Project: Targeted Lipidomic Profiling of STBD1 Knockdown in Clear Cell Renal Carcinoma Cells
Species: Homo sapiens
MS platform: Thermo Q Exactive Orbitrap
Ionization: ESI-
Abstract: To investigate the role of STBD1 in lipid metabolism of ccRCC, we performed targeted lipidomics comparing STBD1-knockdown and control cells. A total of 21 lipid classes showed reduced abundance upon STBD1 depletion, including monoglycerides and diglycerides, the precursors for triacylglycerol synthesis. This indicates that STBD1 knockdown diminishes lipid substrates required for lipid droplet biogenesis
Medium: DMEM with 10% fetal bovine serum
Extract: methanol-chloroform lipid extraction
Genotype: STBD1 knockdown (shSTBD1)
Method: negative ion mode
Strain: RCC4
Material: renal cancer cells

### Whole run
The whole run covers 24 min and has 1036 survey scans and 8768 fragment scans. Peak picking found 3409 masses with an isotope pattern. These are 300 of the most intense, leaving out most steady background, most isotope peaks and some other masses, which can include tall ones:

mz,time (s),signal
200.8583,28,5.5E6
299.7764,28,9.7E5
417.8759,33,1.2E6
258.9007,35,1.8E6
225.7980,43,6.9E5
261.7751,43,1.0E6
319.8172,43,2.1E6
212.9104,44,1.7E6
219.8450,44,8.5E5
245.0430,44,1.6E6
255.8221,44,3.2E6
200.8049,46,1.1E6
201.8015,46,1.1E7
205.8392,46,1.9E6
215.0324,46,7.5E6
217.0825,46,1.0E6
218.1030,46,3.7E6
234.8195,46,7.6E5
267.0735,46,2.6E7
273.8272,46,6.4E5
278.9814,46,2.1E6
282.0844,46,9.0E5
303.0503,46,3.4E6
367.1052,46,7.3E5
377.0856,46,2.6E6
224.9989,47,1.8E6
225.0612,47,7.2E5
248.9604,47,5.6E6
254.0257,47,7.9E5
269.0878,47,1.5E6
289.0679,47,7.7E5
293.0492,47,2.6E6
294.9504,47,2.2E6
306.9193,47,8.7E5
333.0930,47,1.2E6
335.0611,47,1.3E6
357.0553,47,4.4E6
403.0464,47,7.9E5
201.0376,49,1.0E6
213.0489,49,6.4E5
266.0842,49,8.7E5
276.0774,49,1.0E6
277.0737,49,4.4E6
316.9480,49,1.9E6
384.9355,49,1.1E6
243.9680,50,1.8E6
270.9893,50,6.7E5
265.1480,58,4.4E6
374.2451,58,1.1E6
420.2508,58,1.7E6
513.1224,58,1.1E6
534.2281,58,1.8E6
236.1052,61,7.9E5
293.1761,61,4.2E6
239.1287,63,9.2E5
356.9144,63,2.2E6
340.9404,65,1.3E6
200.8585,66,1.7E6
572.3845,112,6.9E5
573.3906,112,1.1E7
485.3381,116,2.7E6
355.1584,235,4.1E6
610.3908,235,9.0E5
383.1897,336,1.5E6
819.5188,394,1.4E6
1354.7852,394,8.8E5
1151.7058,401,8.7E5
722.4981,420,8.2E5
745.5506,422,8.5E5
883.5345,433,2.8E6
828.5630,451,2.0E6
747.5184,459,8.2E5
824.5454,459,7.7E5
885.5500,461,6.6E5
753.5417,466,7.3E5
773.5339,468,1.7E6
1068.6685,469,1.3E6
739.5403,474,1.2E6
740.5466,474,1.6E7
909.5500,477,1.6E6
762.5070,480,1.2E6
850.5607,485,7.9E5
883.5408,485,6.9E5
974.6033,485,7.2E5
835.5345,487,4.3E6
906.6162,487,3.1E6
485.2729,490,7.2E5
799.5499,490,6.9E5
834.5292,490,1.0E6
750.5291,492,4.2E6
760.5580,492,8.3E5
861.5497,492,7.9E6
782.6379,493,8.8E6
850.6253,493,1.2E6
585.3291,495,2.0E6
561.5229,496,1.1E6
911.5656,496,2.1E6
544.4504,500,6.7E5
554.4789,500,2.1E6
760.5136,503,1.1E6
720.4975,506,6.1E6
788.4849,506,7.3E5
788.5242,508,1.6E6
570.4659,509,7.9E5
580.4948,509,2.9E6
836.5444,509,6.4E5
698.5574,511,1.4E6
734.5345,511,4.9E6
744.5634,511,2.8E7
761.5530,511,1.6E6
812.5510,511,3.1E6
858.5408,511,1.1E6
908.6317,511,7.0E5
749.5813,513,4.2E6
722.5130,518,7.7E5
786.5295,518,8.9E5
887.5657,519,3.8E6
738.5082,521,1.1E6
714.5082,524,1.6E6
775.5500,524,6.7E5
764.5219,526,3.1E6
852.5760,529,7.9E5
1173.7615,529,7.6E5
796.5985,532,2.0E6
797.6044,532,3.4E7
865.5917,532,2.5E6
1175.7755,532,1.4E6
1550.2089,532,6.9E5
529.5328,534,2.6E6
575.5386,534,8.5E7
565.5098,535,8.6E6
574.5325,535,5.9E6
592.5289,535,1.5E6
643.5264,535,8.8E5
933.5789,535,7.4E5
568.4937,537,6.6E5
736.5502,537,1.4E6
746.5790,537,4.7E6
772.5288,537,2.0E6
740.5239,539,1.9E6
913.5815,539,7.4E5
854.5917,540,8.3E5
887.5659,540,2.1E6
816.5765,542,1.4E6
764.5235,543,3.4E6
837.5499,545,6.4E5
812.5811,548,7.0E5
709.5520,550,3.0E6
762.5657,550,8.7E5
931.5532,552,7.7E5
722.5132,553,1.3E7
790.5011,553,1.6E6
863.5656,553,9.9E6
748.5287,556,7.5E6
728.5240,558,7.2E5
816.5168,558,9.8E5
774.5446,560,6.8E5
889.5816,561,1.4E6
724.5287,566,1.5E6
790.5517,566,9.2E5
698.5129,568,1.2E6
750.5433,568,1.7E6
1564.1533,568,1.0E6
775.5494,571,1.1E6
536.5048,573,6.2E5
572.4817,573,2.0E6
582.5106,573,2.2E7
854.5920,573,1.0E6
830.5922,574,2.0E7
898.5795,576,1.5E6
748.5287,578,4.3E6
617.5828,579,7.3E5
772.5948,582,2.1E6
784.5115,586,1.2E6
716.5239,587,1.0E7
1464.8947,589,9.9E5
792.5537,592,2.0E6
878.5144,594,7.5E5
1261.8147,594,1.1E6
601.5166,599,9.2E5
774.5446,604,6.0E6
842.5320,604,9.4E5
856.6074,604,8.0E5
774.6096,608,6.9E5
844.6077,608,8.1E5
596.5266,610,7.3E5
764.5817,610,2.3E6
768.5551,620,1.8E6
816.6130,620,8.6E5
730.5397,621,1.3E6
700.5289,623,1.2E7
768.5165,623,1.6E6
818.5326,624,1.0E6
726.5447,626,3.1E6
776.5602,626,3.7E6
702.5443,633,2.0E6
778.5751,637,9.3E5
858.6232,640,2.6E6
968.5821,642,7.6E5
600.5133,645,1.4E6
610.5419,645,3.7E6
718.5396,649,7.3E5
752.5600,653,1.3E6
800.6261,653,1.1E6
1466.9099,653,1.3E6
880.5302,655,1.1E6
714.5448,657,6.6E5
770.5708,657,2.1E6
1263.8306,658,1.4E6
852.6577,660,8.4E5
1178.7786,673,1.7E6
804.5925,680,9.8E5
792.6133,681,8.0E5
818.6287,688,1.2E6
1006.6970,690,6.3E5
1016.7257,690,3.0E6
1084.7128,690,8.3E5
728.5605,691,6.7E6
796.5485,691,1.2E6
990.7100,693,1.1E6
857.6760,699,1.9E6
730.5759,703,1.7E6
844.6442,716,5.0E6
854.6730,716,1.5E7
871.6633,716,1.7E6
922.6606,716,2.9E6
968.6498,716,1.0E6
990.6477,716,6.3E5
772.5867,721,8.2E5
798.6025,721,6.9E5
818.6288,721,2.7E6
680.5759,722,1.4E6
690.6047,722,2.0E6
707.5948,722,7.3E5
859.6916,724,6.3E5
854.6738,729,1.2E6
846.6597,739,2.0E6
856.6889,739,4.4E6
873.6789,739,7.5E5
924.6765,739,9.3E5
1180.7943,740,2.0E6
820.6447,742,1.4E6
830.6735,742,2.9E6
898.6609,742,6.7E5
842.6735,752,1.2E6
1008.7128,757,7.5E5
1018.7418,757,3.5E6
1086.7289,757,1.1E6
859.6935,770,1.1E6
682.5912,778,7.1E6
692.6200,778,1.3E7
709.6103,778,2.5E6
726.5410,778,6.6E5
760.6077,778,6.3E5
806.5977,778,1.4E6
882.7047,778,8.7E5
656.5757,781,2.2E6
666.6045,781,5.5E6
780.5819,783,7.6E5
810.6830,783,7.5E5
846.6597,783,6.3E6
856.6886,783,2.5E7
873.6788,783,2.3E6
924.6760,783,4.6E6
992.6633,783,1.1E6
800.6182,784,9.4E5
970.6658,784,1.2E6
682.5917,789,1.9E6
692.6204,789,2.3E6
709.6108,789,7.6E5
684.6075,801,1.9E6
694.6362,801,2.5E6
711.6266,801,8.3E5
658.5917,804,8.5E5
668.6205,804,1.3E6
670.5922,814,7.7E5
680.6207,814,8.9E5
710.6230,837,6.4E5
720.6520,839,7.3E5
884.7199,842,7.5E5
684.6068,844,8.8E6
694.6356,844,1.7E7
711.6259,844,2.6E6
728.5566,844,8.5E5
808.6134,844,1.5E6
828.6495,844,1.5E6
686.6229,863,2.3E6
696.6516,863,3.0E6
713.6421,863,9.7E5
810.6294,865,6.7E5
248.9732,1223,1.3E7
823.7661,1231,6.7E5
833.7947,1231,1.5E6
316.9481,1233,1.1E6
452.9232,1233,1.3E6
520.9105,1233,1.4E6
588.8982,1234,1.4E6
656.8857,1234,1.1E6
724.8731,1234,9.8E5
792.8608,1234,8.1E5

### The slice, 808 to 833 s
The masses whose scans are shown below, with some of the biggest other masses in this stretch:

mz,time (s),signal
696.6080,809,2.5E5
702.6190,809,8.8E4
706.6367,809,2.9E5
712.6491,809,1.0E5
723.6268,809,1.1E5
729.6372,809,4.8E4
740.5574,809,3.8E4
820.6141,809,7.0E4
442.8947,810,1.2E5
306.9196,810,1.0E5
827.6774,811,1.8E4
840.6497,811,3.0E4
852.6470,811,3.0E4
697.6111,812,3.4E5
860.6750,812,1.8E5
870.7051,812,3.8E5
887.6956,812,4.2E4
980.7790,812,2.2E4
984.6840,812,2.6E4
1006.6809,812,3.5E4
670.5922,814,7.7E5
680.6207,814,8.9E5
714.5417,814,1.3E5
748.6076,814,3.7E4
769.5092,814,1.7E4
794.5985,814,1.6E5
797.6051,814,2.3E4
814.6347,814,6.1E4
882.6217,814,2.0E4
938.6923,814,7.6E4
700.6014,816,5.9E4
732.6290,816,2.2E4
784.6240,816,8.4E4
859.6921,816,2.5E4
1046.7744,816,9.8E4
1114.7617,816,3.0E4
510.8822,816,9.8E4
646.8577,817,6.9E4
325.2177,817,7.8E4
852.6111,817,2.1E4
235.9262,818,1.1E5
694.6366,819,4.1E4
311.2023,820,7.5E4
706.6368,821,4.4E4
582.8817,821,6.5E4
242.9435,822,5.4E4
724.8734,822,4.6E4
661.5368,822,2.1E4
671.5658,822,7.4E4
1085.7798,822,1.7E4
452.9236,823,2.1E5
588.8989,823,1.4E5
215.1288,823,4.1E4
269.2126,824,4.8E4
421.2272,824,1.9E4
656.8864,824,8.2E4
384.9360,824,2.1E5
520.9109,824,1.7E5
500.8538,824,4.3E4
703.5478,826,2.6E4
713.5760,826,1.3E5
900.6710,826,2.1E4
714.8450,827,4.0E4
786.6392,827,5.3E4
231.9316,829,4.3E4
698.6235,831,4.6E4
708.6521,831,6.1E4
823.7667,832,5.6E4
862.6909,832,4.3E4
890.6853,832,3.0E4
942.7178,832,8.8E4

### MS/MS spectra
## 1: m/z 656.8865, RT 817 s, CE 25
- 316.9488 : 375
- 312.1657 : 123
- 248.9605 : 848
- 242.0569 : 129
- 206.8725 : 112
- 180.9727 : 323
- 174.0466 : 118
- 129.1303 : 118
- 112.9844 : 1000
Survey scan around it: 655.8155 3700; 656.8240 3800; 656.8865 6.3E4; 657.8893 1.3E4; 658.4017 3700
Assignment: Reads as inorganic or metal-containing ion. (p = 0.80)

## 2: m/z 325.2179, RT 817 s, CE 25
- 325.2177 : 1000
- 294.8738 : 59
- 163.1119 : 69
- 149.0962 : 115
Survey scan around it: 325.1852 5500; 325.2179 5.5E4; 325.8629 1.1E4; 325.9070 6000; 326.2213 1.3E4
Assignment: The ion is C22H29O2-. This scan alone may not settle the call. (p = 0.94).
Peak assignments:
- 149.0962 C10H13O-
- 163.1119 C11H15O-
- 325.2177 C22H29O2- (precursor)

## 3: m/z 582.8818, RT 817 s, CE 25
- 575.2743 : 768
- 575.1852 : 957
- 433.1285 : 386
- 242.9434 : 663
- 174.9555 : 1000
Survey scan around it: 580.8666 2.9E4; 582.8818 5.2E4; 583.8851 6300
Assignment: Reads as inorganic or metal-containing ion. This scan alone may not settle the call. (p = 0.78)

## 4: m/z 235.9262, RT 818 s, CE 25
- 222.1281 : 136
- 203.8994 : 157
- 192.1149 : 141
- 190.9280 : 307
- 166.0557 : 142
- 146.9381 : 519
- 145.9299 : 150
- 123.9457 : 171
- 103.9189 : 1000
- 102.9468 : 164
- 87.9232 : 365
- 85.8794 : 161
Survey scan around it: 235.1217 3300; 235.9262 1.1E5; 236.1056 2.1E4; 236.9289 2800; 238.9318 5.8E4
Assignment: Reads as inorganic or metal-containing ion. (p = 0.80)

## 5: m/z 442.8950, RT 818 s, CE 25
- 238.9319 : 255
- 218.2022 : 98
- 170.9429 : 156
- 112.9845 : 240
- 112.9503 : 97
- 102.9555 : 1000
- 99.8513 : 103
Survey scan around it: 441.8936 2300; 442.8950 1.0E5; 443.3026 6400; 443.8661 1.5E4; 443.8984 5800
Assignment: Reads as inorganic or metal-containing ion. (p = 0.80)

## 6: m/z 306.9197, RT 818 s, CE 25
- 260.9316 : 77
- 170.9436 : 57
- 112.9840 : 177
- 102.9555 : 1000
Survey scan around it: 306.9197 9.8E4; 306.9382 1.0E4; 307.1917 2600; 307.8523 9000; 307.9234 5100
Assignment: Reads as inorganic or metal-containing ion. (p = 0.80)

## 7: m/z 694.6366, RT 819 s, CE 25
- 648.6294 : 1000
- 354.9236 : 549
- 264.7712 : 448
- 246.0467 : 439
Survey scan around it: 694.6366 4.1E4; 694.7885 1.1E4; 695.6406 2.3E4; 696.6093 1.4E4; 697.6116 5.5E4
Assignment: Ion formula probably C43H84NO5-.

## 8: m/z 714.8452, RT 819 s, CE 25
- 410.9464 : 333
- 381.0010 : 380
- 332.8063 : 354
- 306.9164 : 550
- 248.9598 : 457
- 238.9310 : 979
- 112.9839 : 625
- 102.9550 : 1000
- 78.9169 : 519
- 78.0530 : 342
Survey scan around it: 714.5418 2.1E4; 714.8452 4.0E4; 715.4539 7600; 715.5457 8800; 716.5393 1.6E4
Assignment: Probably not a sample metabolite as such: salt cluster ion, C10H10O20ClNa10-. (p = 0.67)

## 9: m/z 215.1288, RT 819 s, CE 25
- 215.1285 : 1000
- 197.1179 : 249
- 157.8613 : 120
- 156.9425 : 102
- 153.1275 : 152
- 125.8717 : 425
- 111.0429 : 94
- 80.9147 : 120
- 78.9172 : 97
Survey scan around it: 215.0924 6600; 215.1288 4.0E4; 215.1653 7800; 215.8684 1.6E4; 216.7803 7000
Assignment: Ion formula probably C11H19O4-. The call may need more than this one scan.

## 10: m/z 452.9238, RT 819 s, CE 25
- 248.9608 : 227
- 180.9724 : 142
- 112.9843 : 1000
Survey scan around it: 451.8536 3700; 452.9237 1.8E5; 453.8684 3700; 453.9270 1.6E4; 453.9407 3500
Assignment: Reads as inorganic or metal-containing ion. (p = 0.80)

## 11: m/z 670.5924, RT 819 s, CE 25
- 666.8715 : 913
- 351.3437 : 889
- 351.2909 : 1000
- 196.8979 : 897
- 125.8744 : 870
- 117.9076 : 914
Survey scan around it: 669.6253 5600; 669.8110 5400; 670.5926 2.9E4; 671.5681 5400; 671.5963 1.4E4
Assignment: Reads as inorganic or metal-containing ion. (p = 0.65)

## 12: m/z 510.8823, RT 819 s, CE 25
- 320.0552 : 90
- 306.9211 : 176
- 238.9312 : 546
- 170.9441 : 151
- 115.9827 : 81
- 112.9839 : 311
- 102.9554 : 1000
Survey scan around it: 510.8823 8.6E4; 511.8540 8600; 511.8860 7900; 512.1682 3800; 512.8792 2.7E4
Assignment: Reads as inorganic or metal-containing ion. (p = 0.80)

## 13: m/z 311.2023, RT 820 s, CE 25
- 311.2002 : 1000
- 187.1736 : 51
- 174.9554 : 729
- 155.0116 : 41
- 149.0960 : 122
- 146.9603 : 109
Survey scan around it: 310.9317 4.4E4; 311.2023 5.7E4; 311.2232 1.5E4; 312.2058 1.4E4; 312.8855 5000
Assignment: Ion formula probably C21H27O2-. The spectrum may be mixed.

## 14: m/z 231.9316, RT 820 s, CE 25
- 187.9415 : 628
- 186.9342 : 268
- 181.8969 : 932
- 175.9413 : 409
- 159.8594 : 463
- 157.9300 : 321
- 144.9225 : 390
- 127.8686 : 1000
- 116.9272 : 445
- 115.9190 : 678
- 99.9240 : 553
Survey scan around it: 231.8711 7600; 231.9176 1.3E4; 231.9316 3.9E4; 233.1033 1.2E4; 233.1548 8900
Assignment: Reads as inorganic or metal-containing ion. (p = 0.80)

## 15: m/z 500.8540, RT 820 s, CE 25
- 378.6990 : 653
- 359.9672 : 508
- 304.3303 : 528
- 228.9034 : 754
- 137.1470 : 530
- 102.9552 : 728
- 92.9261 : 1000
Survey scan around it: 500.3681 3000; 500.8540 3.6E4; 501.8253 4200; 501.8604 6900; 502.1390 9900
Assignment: Reads as inorganic or metal-containing ion. (p = 0.65)

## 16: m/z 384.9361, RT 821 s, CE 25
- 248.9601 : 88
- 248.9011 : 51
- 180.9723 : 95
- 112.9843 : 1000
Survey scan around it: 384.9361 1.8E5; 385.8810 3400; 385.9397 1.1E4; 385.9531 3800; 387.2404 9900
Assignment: Probably not a sample metabolite as such: salt cluster ion, C6O6F9Na2-. (p = 0.96)

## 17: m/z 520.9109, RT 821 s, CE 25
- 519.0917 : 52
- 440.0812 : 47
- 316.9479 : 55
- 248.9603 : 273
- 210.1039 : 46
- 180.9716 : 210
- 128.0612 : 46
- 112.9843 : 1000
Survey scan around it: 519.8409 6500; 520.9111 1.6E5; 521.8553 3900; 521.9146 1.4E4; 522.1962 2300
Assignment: Reads as inorganic or metal-containing ion. (p = 0.80)

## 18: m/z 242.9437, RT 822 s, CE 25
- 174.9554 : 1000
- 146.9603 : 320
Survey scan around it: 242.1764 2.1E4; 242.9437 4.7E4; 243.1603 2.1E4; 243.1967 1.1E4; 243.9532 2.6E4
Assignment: Reads as inorganic or metal-containing ion. (p = 0.65) The spectrum may be mixed.

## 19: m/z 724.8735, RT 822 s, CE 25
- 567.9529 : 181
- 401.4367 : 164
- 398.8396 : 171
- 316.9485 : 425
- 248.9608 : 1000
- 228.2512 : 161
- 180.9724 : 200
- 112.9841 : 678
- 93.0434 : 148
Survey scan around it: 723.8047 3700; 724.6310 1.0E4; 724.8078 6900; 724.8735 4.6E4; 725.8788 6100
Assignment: Probably not a sample metabolite as such: salt cluster ion, C11H7O18F6Na8-. (p = 0.87)

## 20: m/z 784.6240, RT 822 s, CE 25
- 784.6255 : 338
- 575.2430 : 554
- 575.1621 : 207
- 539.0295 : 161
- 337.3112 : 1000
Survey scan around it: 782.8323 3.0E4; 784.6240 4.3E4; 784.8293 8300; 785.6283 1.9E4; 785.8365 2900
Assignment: Likely formula C45H88NO7P ([M-H]-, ion C45H87NO7P-). This scan alone may not settle the call. (p = 0.90).
Peak assignments:
- 337.3112 C22H41O2-
- 784.6255 C45H87NO7P- (precursor)

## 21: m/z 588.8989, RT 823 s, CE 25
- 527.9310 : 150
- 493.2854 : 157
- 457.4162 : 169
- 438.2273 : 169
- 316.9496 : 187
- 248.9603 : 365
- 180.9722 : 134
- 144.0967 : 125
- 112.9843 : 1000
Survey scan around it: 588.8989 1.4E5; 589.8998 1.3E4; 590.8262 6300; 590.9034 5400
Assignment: Reads as inorganic or metal-containing ion. (p = 0.80)

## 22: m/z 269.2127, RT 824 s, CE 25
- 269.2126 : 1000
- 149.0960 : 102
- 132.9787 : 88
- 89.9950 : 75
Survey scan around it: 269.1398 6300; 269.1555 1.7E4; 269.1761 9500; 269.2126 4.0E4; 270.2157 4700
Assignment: Ion formula probably C16H29O3-. This scan alone may not settle the call.

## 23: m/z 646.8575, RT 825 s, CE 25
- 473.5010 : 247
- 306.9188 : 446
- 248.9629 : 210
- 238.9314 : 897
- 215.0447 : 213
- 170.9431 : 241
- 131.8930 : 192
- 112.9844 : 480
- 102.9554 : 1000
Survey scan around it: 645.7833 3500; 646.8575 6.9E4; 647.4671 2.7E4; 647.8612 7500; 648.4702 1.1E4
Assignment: Reads as inorganic or metal-containing ion. (p = 0.80)

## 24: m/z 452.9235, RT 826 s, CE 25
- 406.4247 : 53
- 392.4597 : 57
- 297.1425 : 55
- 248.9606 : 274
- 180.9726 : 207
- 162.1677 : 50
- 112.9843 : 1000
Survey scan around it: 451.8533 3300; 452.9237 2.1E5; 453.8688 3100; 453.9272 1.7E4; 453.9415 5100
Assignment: Reads as inorganic or metal-containing ion. (p = 0.80)

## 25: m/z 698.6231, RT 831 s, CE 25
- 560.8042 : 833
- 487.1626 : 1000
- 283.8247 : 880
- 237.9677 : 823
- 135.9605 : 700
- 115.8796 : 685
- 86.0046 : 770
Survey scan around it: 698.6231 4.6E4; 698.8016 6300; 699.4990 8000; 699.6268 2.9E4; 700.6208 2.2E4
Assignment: Reads as inorganic or metal-containing ion. (p = 0.65)

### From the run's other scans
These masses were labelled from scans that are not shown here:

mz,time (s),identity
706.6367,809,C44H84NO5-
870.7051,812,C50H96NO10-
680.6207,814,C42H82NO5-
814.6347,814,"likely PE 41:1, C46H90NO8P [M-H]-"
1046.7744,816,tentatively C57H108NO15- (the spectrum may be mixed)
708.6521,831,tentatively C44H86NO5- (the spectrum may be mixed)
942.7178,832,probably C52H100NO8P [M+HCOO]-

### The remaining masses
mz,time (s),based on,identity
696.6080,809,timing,probably [M+Cl]- of the molecule that gives 706.6367 (C43H83NO3)
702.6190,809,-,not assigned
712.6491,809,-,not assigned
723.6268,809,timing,probably [M+NO3]- of the molecule that gives 706.6367 (C43H83NO3)
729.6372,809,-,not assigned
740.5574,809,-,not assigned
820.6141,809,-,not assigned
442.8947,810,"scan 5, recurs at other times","probably an inorganic or metal-containing ion (perhaps background, or a peak's tail)"
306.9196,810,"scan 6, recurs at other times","probably an inorganic or metal-containing ion (perhaps background, or a peak's tail)"
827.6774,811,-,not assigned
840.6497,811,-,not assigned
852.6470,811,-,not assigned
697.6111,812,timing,probably [M+NO3]- of the molecule that gives 680.6207 (C41H81NO3)
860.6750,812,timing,probably [M+Cl]- of the molecule that gives 870.7051 (C49H95NO8)
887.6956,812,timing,probably [M+NO3]- of the molecule that gives 870.7051 (C49H95NO8)
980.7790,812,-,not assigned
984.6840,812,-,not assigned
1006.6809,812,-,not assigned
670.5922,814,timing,probably [M+Cl]- of the molecule that gives 680.6207 (C41H81NO3)
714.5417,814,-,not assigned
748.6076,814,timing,probably [M+HCOO+HCOONa]- of the molecule that gives 680.6207 (C41H81NO3)
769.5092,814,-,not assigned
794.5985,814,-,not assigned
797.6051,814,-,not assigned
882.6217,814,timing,probably [M-H+HCOONa]- of the molecule that gives 814.6347 (likely PE 41:1)
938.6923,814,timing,probably [M+HCOO+HCOONa]- of the molecule that gives 870.7051 (C49H95NO8)
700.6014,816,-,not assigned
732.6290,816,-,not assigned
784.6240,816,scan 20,probably C45H88NO7P [M-H]-
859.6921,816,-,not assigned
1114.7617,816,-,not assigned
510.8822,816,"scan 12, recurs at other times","probably an inorganic or metal-containing ion (perhaps background, or a peak's tail)"
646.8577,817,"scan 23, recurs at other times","probably an inorganic or metal-containing ion (perhaps background, or a peak's tail)"
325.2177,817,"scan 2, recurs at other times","probably C22H29O2- (perhaps background, or a peak's tail)"
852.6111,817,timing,probably [M-H+HCOONa]- of the molecule that gives 784.6240 (C45H88NO7P)
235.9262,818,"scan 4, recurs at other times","probably an inorganic or metal-containing ion (perhaps background, or a peak's tail)"
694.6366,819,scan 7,tentatively C43H84NO5-
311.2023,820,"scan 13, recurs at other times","tentatively C21H27O2- (the spectrum may be mixed) (perhaps background, or a peak's tail)"
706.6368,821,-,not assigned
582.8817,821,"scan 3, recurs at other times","probably an inorganic or metal-containing ion (perhaps background, or a peak's tail)"
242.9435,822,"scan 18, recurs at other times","probably an inorganic or metal-containing ion (perhaps background, or a peak's tail)"
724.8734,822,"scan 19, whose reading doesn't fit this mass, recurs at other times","not assigned (perhaps background, or a peak's tail)"
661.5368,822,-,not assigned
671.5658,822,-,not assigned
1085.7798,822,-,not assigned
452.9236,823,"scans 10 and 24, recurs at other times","probably an inorganic or metal-containing ion (perhaps background, or a peak's tail)"
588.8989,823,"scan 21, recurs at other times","probably an inorganic or metal-containing ion (perhaps background, or a peak's tail)"
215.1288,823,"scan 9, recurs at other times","tentatively C11H19O4- (perhaps background, or a peak's tail)"
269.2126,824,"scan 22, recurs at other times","tentatively C16H29O3- (perhaps background, or a peak's tail)"
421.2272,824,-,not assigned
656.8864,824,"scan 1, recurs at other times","probably an inorganic or metal-containing ion (perhaps background, or a peak's tail)"
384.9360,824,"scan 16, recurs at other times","probably a salt cluster ion (perhaps background, or a peak's tail)"
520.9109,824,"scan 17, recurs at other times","probably an inorganic or metal-containing ion (perhaps background, or a peak's tail)"
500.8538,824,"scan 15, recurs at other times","probably an inorganic or metal-containing ion (perhaps background, or a peak's tail)"
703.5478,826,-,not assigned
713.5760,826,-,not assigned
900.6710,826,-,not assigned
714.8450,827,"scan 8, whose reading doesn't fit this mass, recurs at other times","not assigned (perhaps background, or a peak's tail)"
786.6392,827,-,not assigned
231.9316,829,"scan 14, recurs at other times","probably an inorganic or metal-containing ion (perhaps background, or a peak's tail)"
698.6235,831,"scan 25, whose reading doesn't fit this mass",not assigned
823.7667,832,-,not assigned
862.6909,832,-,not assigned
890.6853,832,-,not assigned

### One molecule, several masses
- At 809 s, 3 masses probably come from one molecule, C43H83NO3: 706.6367 [M+HCOO]-, 696.6080 [M+Cl]- and 723.6268 [M+NO3]-.
- At 812 s, 4 masses probably come from one molecule, C49H95NO8: 870.7051 [M+HCOO]-, 860.6750 [M+Cl]-, 887.6956 [M+NO3]- and 938.6923 [M+HCOO+HCOONa]-.
- At 814 s, 2 masses probably come from one molecule, likely PE 41:1 (C46H90NO8P): 814.6347 [M-H]- and 882.6217 [M-H+HCOONa]-.
- At 814 s, 4 masses probably come from one molecule, C41H81NO3: 680.6207 [M+HCOO]-, 670.5922 [M+Cl]-, 697.6111 [M+NO3]- and 748.6076 [M+HCOO+HCOONa]-.
- At 816 s, 2 masses probably come from one molecule, C45H88NO7P: 784.6240 [M-H]- and 852.6111 [M-H+HCOONa]-.